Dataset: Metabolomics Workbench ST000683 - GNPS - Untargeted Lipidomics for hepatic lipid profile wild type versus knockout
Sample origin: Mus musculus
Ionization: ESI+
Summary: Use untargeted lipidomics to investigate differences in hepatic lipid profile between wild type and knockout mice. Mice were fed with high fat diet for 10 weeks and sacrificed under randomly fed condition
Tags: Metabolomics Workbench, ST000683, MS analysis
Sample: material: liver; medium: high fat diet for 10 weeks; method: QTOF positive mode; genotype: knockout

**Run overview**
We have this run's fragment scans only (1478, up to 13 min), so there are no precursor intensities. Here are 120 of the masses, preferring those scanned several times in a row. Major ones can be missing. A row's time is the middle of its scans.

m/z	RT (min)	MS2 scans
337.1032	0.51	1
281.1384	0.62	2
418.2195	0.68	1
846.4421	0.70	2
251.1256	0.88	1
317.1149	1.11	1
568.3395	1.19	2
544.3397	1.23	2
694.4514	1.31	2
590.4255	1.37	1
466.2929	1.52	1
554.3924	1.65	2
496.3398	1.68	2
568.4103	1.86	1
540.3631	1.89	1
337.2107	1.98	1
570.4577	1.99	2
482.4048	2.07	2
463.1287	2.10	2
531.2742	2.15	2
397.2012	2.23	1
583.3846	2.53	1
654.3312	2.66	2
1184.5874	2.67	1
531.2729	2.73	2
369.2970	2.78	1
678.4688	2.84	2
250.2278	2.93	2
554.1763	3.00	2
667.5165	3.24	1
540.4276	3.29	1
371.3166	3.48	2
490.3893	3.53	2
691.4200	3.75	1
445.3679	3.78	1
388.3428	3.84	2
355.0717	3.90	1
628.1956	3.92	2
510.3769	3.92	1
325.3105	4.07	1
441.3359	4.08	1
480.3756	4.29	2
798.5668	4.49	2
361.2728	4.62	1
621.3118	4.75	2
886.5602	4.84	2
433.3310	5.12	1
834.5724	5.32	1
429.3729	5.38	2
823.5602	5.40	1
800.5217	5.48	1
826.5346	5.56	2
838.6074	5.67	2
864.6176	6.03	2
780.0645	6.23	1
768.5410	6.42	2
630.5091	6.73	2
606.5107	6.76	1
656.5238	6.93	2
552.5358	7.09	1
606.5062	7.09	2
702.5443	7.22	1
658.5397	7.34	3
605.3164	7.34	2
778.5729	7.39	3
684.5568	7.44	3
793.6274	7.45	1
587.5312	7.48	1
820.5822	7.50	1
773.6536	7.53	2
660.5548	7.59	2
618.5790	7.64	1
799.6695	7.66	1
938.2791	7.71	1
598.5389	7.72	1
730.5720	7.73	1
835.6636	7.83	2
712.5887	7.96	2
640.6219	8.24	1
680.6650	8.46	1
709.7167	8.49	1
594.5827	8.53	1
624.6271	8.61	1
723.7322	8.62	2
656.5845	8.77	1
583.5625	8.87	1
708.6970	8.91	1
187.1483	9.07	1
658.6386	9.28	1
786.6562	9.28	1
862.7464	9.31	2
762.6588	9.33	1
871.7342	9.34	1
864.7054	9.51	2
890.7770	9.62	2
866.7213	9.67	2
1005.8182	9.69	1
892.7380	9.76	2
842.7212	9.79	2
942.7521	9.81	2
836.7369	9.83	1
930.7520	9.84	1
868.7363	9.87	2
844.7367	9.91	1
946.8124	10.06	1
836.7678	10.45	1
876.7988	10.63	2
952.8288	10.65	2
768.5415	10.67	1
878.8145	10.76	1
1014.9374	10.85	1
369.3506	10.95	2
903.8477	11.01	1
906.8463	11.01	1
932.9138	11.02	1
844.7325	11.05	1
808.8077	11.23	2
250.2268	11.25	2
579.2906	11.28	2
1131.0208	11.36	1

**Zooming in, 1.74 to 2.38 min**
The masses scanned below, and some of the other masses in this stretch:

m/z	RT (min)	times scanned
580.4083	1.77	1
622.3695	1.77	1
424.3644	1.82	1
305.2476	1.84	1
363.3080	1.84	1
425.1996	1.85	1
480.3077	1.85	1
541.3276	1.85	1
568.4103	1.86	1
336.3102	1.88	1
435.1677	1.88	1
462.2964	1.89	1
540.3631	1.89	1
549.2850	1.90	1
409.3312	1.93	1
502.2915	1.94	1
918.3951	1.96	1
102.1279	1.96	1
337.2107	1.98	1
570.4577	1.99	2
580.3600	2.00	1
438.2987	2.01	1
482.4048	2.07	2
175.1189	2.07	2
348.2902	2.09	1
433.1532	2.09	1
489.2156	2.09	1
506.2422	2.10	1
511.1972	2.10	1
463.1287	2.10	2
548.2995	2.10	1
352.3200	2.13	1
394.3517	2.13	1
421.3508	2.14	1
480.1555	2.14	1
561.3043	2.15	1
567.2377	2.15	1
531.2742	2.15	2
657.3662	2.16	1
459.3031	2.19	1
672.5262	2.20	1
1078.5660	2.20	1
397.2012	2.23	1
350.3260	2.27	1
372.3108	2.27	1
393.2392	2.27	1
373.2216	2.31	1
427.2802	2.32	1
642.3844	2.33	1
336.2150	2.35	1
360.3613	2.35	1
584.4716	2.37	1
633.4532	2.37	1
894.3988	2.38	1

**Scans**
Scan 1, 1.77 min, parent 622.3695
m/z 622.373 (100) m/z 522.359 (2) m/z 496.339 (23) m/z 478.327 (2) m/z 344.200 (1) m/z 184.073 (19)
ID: Likely formula C30H56NO10P ([M+H]+, ion C30H57NO10P+). Estimated probability 0.81. Class: Glycerophospholipids.
Assigned peaks: 622.373 C30H57NO10P+ (precursor); 522.359 C26H53NO7P+; 496.339 C24H51NO7P+; 478.327 C24H49NO6P+; 344.200 C17H31NO4P+; 184.073 C5H15NO4P+

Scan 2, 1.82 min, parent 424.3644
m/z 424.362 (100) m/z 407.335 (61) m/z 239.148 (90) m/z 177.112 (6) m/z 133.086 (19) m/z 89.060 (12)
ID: [M+NH4]+ of C22H46O6; probably Laureth-5, CCCCCCCCCCCCOCCOCCOCCOCCOCCO or a near isomer. Estimated probability 0.78. Class: Organooxygen compounds.
Assigned peaks: 424.362 C22H50NO6+ (precursor); 407.335 C22H47O6+ (NH3 lost); 239.148 C10H23O6+

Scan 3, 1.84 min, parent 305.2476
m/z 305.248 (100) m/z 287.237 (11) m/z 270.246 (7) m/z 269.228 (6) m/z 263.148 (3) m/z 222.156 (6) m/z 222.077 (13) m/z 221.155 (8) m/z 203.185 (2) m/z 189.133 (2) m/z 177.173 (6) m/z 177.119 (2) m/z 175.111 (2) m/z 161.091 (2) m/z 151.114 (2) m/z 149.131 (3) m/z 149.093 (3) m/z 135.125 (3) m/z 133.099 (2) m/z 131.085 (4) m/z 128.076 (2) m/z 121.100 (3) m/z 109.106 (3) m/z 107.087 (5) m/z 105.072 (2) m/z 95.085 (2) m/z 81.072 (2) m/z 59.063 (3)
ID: The ion is C20H33O2+.

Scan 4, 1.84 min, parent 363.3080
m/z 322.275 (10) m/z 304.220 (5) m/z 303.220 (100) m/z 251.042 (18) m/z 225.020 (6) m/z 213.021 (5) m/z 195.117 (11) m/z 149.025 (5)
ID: Best ion formula, uncertain: C20H43O5+. This scan alone may not settle the call. Much of the strong signal is not assigned to this ion.

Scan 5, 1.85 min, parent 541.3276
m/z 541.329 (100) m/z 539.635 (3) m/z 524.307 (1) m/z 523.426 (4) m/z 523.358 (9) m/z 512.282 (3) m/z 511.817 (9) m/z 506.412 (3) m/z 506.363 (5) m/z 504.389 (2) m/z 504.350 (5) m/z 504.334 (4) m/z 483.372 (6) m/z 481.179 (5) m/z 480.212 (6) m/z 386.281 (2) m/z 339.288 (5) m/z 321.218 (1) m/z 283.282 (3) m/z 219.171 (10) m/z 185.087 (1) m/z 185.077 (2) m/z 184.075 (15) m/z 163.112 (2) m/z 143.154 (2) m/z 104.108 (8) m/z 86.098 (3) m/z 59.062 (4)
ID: Fragments with one fitting formula: 143.154 C8H19N2+, 104.108 C5H14NO+. Possible markers: 104.108 (choline). No formula scored well. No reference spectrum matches.

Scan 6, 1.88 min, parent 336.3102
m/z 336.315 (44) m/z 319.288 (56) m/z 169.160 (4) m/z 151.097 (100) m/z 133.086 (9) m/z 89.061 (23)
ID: [M+NH4]+ of C18H38O4; probably Triethylene Glycol Monododecyl Ether, CCCCCCCCCCCCOCCOCCOCCO or a near isomer. Estimated probability 0.80. Class: Organooxygen compounds.
Assigned peaks: 169.160 C11H21O+; 151.097 C6H15O4+

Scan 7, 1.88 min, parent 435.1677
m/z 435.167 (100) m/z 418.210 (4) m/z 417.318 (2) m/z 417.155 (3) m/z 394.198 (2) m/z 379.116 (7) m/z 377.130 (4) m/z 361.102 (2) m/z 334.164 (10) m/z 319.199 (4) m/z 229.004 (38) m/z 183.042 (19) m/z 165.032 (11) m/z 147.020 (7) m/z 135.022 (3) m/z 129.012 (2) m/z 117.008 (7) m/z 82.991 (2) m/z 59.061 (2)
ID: Likely formula C19H32O7P2 ([M+H]+, ion C19H33O7P2+). This scan alone may not settle the call. Estimated probability 0.76.
Assigned peaks: 435.167 C19H33O7P2+ (precursor); 377.130 C16H27O6P2+ (C3H6O lost); 165.032 C5H10O4P+; 147.020 C5H8O3P+
Chance of each structure for C19H32O7P2 [M+H]+: CC(C)(C)c1ccc(OP2OCC(CO)(COP(O)O)CO2)c(C(C)(C)C)c1 (in silico): 13%; not listed: 87%

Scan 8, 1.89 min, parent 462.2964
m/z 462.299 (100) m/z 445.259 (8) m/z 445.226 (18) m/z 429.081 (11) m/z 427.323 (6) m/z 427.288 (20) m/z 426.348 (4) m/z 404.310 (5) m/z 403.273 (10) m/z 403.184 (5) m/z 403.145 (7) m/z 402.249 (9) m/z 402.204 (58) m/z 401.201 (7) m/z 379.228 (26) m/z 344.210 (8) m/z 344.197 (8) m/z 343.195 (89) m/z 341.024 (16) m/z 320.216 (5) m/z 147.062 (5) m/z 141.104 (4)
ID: The ion is C23H45NO6P+. This ion alone may not settle the call.

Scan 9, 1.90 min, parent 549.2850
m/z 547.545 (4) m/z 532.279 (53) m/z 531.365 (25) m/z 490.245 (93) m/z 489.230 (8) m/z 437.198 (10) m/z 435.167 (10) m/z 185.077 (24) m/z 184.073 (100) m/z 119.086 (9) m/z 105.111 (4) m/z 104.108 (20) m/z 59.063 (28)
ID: Fragments with one fitting formula: 119.086 C9H11+, 104.108 C5H14NO+. Possible markers: 104.108 (choline). No formula scored well. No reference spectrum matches.

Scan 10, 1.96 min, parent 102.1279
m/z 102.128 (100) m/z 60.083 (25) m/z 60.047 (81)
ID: Best ion formula, uncertain: C6H16N+.

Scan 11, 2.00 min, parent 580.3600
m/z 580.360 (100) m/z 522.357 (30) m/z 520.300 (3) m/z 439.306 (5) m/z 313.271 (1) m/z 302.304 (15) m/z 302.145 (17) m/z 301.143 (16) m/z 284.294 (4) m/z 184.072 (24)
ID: Tentative formulas, best first: C28H55NO9P+ 0.42. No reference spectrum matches.

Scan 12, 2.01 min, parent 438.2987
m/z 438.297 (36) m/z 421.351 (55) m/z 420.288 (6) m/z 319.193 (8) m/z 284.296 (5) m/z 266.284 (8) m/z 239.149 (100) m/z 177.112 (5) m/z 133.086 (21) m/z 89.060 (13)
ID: Best ion formula, uncertain: C21H45NO6P+.

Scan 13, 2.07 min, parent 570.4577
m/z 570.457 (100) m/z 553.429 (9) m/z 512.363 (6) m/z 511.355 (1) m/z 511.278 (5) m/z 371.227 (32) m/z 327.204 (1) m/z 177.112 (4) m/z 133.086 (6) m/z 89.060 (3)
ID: Likely formula C29H60O9 ([M+NH4]+, ion C29H64NO9+). Estimated probability 0.95. Class: Organooxygen compounds.
Assigned peaks: 570.457 C29H64NO9+ (precursor); 553.429 C29H61O9+ (NH3 lost); 371.227 C16H35O9+; 327.204 C14H31O8+; 177.112 C8H17O4+; 133.086 C6H13O3+; 89.060 C4H9O2+
Chance of each structure for C29H60O9 [M+NH4]+: CCCCCCCCCCCC(C)OCCOCCOCCOCCOCCOCCOCCOCCO: 23%; CCCCCCCCCCCCCOCCOCCOCCOCCOCCOCCOCCOCCO: 6%; CCCCCCC(CCCCCC)OCCOCCOCCOCCOCCOCCOCCOCCO (in silico): 3%; not listed: 68%

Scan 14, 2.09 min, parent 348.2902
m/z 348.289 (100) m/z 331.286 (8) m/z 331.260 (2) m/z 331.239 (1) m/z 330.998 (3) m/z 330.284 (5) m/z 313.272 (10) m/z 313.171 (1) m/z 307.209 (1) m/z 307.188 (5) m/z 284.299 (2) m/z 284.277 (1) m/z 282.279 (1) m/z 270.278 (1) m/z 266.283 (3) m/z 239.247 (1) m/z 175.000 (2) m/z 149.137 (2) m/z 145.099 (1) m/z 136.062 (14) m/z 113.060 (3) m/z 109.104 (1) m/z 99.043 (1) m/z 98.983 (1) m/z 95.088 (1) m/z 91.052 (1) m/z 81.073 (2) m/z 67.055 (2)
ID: Best ion formula, uncertain: C22H38NO2+.

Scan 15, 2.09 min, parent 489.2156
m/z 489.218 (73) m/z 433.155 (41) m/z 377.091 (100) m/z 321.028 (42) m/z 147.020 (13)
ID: Best ion formula, uncertain: C23H39O7P2+. This ion alone may not settle the call. Estimated probability 0.80.
Assigned peaks: 489.218 C23H39O7P2+ (precursor); 433.155 C19H31O7P2+ (C4H8 lost); 377.091 C15H23O7P2+; 321.028 C11H15O7P2+; 147.020 C5H8O3P+

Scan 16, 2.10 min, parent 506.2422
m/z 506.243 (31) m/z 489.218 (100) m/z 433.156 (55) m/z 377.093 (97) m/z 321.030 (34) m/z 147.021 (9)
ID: Likely formula C23H38O7P2 ([M+NH4]+, ion C23H42NO7P2+). Estimated probability 0.81.
Assigned peaks: 506.243 C23H42NO7P2+ (precursor); 489.218 C23H39O7P2+ (NH3 lost); 433.156 C19H31O7P2+ (C4H11N lost); 377.093 C15H23O7P2+; 321.030 C11H15O7P2+; 147.021 C5H8O3P+
Chance of each structure for C23H38O7P2 [M+NH4]+: CC(C)(C)c1cc(C(C)(C)C)c(OP2OCC3(CO2)COP(=O)(O)OC3)c(C(C)(C)C)c1 (in silico): 18%; not listed: 82%

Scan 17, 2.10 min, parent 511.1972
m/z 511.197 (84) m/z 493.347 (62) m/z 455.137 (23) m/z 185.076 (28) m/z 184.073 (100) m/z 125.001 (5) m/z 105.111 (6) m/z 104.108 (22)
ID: Elutes with scan 16, and together they fit one molecule, C23H38O7P2, as [M+NH4]+ there and [M+Na]+ here. Without that clue: Losses from the precursor: C4H8 to 455.137. Fragments with one fitting formula: 104.108 C5H14NO+. Possible markers: 104.108 (choline). No formula scored well. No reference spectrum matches.

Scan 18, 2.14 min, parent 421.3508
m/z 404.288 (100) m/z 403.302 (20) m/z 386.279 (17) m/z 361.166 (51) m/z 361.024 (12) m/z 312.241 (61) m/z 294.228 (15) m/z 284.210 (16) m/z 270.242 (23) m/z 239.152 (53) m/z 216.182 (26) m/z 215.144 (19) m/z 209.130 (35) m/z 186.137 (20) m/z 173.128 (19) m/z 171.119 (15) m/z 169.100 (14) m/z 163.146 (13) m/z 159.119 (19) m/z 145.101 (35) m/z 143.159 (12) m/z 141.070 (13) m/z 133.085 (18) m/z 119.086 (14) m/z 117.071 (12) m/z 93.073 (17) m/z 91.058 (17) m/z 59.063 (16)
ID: The ion is C23H49O6+. This ion alone may not settle the call.

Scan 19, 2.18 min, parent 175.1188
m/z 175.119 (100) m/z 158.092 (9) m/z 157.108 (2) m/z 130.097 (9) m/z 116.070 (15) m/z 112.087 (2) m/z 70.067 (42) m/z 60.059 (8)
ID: Neutral formula C6H14N4O2 ([M+H]+); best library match Arginine, SMILES N=C(N)NCCCC(N)C(=O)O. (Organic acids and derivatives / Carboxylic acids and derivatives).
Assigned peaks: 175.119 C6H15N4O2+ (precursor); 158.092 C6H12N3O2+ (NH3 lost); 157.108 C6H13N4O+ (H2O lost); 130.097 C5H12N3O+ (CH3NO lost); 116.070 C5H10NO2+ (*CCCC(N)C(=O)O); 112.087 C5H10N3+ (CH5NO2 lost)

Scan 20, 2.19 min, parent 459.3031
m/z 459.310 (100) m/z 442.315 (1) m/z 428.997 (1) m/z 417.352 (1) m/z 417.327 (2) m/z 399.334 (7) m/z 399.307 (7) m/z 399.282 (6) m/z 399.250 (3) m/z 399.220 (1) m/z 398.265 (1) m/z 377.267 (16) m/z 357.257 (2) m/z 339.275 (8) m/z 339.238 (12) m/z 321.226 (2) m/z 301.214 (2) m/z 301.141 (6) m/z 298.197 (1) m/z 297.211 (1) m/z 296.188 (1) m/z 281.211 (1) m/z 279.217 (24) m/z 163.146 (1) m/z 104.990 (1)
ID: Best ion formula, uncertain: C23H48KO6+. This ion alone may not settle the call.

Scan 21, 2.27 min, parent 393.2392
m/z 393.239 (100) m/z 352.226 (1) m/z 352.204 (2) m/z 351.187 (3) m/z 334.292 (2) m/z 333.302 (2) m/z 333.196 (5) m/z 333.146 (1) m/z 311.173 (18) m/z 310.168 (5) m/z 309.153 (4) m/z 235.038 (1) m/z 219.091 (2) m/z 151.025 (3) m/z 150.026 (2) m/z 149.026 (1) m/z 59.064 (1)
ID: The ion is C21H38KO4+. This ion alone may not settle the call.

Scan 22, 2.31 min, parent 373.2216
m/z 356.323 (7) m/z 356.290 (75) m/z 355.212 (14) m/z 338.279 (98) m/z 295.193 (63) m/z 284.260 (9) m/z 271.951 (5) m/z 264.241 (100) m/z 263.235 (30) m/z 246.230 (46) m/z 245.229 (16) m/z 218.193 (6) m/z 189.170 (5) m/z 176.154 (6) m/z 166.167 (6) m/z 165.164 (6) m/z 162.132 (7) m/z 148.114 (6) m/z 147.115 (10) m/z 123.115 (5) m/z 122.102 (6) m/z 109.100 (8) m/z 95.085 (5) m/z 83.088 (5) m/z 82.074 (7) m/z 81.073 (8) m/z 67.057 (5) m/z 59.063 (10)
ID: Losses from the precursor: H2O to 355.212. Fragments with one fitting formula: 165.164 C12H21+. No formula scored well. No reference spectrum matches.

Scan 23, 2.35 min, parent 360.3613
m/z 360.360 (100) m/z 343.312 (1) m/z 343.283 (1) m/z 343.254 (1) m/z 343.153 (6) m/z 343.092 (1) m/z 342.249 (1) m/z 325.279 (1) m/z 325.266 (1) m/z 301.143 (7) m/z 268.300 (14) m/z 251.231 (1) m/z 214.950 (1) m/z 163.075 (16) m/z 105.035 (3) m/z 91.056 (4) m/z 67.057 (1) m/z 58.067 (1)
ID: The ion is C25H46N+.

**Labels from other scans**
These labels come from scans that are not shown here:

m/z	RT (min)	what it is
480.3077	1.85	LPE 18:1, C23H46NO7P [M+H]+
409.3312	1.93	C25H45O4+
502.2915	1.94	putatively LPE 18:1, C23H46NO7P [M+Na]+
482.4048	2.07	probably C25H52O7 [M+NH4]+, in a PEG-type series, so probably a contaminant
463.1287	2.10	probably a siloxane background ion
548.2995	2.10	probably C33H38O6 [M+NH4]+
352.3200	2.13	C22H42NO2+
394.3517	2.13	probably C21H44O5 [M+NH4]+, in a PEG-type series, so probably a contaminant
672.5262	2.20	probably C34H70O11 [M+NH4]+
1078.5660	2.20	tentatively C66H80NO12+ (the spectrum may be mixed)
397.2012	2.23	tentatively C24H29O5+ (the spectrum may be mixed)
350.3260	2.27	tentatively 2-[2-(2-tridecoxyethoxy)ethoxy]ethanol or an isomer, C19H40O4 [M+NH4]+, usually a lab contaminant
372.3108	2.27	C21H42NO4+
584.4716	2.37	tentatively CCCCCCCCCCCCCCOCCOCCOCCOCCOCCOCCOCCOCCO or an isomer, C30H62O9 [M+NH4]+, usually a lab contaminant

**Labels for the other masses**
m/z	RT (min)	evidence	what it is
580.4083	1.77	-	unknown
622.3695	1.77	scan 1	probably C30H56NO10P [M+H]+
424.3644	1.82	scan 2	likely Laureth-5 or an isomer, C22H46O6 [M+NH4]+, usually a lab contaminant
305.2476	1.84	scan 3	probably C20H33O2+
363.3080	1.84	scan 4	tentatively C20H43O5+ (the spectrum may be mixed)
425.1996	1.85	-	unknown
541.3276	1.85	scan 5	unknown
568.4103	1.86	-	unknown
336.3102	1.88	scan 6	likely Triethylene Glycol Monododecyl Ether or an isomer, C18H38O4 [M+NH4]+, usually a lab contaminant
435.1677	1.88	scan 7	probably C19H32O7P2 [M+H]+
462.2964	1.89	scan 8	probably C23H45NO6P+
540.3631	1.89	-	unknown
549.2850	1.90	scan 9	unknown
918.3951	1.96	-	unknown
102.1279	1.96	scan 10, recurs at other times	tentatively C6H16N+ (perhaps background, or a peak's tail)
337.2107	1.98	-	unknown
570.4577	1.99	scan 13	probably C29H60O9 [M+NH4]+, in a PEG-type series, so probably a contaminant
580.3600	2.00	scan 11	unknown
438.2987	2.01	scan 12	tentatively C21H45NO6P+
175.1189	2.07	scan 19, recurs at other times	putatively Arginine, C6H14N4O2 [M+H]+ (perhaps background, or a peak's tail)
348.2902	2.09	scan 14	tentatively C22H38NO2+
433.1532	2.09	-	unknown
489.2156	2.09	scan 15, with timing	probably [M+H]+ of the molecule that gives 506.2422 (C23H38O7P2)
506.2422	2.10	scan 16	probably C23H38O7P2 [M+NH4]+
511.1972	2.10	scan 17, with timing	probably [M+Na]+ of the molecule that gives 506.2422 (C23H38O7P2)
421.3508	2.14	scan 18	probably C23H49O6+
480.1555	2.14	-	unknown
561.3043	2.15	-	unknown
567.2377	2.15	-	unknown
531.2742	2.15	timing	probably [M+H]+ of the molecule that gives 548.2995 (C33H38O6)
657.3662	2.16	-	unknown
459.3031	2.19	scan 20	tentatively C23H48KO6+
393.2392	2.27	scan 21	probably C21H38KO4+
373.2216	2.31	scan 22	unknown
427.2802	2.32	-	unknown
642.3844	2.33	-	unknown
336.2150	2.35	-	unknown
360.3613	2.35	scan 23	probably C25H46N+
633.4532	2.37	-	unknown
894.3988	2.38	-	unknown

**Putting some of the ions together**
- At 2.10 min, 3 masses probably come from one molecule, C23H38O7P2: 506.2422 [M+NH4]+, 489.2156 [M+H]+ and 511.1972 [M+Na]+.
- At 2.10 min, 2 masses probably come from one molecule, C33H38O6: 548.2995 [M+NH4]+ and 531.2742 [M+H]+.